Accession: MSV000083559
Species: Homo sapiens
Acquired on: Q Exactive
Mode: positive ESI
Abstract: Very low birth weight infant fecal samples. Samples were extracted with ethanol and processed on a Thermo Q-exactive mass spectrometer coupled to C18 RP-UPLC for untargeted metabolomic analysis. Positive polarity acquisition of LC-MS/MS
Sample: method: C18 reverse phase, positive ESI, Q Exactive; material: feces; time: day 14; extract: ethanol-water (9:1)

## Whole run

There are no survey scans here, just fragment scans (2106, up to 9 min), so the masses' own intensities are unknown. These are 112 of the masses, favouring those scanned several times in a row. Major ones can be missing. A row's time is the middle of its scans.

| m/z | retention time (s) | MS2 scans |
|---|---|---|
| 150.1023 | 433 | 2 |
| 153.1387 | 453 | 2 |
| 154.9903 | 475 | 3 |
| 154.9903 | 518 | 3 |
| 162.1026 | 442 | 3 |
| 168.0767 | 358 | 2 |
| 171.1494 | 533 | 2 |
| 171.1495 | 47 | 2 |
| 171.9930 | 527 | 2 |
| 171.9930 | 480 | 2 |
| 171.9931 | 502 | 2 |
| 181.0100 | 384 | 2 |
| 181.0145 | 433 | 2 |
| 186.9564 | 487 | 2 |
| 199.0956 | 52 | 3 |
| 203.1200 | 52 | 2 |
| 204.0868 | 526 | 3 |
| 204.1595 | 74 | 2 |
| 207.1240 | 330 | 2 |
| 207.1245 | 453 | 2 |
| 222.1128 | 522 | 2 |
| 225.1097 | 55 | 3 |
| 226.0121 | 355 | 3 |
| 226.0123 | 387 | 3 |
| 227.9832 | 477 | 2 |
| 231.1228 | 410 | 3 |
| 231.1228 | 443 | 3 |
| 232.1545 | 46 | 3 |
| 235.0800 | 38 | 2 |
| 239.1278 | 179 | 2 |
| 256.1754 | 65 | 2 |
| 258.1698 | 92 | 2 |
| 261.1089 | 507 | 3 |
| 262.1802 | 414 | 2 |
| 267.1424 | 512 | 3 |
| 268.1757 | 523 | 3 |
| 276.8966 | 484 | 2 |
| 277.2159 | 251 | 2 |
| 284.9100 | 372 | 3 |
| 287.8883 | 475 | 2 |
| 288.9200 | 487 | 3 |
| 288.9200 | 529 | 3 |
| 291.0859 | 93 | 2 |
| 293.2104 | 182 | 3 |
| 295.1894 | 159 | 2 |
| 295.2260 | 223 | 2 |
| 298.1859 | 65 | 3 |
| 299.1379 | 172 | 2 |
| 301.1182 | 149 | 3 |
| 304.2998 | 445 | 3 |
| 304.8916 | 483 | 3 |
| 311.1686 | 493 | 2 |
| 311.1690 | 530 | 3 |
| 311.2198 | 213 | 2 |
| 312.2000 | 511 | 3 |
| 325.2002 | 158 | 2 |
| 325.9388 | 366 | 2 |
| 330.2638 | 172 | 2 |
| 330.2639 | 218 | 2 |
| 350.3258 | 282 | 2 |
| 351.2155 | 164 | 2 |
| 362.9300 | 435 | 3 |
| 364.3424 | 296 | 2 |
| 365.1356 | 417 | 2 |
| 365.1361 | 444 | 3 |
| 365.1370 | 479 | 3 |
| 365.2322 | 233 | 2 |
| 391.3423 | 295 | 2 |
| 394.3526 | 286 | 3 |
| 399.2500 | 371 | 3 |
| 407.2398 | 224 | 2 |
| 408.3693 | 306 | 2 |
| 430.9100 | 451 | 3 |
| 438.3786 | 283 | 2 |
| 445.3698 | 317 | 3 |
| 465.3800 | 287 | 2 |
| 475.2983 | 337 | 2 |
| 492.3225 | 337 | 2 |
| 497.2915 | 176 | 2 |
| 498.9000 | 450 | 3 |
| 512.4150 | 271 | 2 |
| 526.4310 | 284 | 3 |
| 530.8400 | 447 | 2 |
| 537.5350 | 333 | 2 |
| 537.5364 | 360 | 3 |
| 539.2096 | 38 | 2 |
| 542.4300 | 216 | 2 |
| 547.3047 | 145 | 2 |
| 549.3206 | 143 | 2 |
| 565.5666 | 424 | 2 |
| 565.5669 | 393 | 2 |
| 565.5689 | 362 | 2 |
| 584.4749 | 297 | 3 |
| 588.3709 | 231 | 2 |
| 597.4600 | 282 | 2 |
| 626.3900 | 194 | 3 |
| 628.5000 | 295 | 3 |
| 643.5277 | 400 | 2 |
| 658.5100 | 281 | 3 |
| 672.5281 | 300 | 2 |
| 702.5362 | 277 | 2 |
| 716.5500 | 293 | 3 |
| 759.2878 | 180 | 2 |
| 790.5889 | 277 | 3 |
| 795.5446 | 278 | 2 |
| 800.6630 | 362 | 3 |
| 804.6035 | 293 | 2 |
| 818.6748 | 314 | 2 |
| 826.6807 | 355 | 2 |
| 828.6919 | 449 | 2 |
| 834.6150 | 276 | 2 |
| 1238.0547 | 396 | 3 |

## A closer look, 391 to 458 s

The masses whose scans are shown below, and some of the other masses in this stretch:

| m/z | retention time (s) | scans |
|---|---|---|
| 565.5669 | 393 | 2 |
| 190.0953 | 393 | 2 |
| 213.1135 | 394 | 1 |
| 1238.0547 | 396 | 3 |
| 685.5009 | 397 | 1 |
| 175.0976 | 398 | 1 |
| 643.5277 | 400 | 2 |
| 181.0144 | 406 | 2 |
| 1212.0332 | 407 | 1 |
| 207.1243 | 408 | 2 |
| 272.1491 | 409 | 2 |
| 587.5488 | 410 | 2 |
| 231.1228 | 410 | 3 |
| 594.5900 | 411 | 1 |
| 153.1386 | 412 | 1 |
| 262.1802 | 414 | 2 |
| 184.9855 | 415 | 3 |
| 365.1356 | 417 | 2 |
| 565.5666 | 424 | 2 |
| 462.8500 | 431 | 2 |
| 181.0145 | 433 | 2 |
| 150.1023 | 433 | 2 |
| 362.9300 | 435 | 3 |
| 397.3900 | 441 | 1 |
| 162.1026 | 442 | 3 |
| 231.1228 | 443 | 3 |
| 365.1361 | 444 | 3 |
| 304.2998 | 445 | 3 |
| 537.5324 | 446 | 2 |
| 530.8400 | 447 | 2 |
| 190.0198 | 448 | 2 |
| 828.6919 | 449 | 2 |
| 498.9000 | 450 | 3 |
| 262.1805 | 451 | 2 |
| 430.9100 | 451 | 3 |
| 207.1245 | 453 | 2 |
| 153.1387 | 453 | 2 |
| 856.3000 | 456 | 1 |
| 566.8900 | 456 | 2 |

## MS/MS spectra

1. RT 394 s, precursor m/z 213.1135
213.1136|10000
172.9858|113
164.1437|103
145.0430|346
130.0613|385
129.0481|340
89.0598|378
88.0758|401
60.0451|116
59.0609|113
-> Low-mass fragments fit 89.0598 C4H9O2+, 60.0451 C2H6NO+, 59.0609 C2H7N2+. Commonly read as 89.0598 (polyethylene glycol unit), though other structures fit.

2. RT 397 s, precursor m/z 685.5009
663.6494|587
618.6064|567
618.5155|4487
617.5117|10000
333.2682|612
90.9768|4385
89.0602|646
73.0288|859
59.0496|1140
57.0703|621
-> Low-mass fragments fit 89.0602 C4H9O2+, 73.0288 C3H5O2+, 59.0496 C3H7O+, 57.0703 C4H9+.

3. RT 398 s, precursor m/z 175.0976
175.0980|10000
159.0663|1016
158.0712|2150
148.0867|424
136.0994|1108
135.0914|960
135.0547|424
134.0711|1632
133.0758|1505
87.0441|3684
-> Tentative composition C9H11N4+. Estimated probability 0.70.
Assigned peaks: 175.0980: precursor | 159.0663: C8H7N4+ (CH4 lost) | 158.0712: C9H8N3+ (NH3 lost) | 148.0867: C8H10N3+ (HCN lost) | 135.0914: C8H11N2+ (CN2 lost) | 134.0711: C7H8N3+ (C2H3N lost) | 133.0758: C8H9N2+ (CH2N2 lost)

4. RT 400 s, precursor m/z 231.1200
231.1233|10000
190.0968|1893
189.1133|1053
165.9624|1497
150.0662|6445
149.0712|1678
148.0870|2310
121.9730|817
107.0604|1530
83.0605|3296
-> Low-mass fragments fit 107.0604 C6H7N2+, 83.0605 C4H7N2+.

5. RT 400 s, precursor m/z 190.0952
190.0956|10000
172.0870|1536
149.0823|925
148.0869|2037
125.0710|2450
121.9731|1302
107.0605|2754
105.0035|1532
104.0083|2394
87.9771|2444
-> Low-mass fragments fit 107.0605 C6H7N2+.

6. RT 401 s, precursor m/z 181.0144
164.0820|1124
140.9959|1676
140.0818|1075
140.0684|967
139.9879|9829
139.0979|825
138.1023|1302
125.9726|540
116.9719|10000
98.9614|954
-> Likely nickel adduct ion: NiC6H9N3+. Estimated probability 0.54.

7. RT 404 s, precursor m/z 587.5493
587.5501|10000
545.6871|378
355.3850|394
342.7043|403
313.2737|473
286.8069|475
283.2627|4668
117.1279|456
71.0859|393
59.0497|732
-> Ion C36H72N2NaO2+, likely [M+Na]+ of C36H72N2O2; structure open. This ion alone may not settle the call. Estimated probability 0.74.
Assigned peaks: 587.5501: precursor | 283.2627: C18H35O2+ | 117.1279: C7H17O+ | 71.0859: C5H11+ | 59.0497: C3H7O+

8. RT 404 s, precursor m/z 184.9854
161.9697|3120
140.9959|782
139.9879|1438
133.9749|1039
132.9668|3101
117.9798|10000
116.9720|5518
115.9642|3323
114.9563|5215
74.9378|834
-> Likely inorganic or metal-containing ion. Estimated probability 0.80.

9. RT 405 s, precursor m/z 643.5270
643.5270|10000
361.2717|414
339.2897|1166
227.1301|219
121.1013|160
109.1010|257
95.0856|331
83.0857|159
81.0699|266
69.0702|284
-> Level 3: C39H72O5 | [M+Na]+ | DG 18:1_18:1 or isomer.
Assigned peaks: 643.5270: precursor | 339.2897: C21H39O3+ | 121.1013: C9H13+ | 109.1010: C8H13+ | 95.0856: C7H11+ | 83.0857: C6H11+ | 81.0699: C6H9+ | 69.0702: C5H9+

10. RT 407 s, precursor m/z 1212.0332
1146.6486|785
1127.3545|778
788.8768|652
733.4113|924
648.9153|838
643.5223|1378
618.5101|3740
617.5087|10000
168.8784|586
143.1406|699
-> Tentative composition C74H140NaO10+. A better scan would help confirm this. Some main peaks are unassigned, so the spectrum may be mixed.

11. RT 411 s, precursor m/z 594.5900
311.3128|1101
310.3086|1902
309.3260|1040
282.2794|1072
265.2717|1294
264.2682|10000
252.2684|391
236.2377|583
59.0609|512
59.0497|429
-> Low-mass fragments fit 59.0609 C2H7N2+. Candidate ion formulas, none certain: C37H76N3O2+ 0.11.

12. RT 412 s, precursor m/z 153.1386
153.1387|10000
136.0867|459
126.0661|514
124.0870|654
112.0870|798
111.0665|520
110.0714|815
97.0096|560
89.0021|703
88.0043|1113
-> Tentative composition C9H17N2+. A better scan would help confirm this.

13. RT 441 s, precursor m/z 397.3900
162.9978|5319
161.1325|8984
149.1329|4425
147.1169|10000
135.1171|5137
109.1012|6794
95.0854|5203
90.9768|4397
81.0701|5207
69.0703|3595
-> Low-mass fragments fit 161.1325 C12H17+, 149.1329 C11H17+, 147.1169 C11H15+, 135.1171 C10H15+, 109.1012 C8H13+, 95.0854 C7H11+, 81.0701 C6H9+, 69.0703 C5H9+. Candidate ion formulas, none certain: C23H49N4O+ 0.13.

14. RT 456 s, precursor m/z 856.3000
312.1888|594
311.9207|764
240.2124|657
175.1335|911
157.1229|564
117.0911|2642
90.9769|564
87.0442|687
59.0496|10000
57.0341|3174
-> Low-mass fragments fit 157.1229 C9H17O2+, 87.0442 C4H7O2+, 59.0496 C3H7O+, 57.0341 C3H5O+.

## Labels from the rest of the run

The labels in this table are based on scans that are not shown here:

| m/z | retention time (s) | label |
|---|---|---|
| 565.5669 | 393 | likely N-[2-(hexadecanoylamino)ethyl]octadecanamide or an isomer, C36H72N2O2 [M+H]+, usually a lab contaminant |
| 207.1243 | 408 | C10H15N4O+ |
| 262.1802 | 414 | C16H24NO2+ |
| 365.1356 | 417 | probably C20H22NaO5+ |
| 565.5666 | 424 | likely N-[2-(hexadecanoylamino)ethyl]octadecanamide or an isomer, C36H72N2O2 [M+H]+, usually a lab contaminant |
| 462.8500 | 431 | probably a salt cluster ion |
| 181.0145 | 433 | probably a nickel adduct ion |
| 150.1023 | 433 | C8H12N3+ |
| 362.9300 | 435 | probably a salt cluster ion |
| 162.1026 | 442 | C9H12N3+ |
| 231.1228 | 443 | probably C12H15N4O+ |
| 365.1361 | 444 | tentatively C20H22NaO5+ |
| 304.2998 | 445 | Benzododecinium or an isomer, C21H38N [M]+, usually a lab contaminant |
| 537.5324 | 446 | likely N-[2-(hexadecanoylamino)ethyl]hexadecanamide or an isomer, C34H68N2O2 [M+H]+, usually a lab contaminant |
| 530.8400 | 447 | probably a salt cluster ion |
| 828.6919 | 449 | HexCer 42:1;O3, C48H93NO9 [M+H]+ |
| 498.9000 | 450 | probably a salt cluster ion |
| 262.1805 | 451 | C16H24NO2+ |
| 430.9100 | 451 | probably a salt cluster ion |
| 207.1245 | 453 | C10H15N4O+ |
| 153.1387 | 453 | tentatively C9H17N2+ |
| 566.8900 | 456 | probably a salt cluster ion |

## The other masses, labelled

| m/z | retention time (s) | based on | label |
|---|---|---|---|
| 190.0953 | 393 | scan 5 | unknown |
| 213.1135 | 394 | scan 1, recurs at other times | unknown (perhaps background, or a peak's tail) |
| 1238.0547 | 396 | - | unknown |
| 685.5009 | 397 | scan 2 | unknown |
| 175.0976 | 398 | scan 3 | tentatively C9H11N4+ |
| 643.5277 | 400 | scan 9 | tentatively DG 18:1_18:1 or an isomer, C39H72O5 [M+Na]+ |
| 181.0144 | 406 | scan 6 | probably a nickel adduct ion |
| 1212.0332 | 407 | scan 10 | tentatively C74H140NaO10+ (the spectrum may be mixed) |
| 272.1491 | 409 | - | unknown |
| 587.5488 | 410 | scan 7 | probably C36H72N2O2 [M+Na]+ |
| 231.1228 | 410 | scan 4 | unknown |
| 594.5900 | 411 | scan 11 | unknown |
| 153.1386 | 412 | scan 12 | tentatively C9H17N2+ |
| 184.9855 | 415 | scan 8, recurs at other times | probably an inorganic or metal-containing ion (perhaps background, or a peak's tail) |
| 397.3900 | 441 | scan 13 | unknown |
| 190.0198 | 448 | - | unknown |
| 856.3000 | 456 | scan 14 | unknown |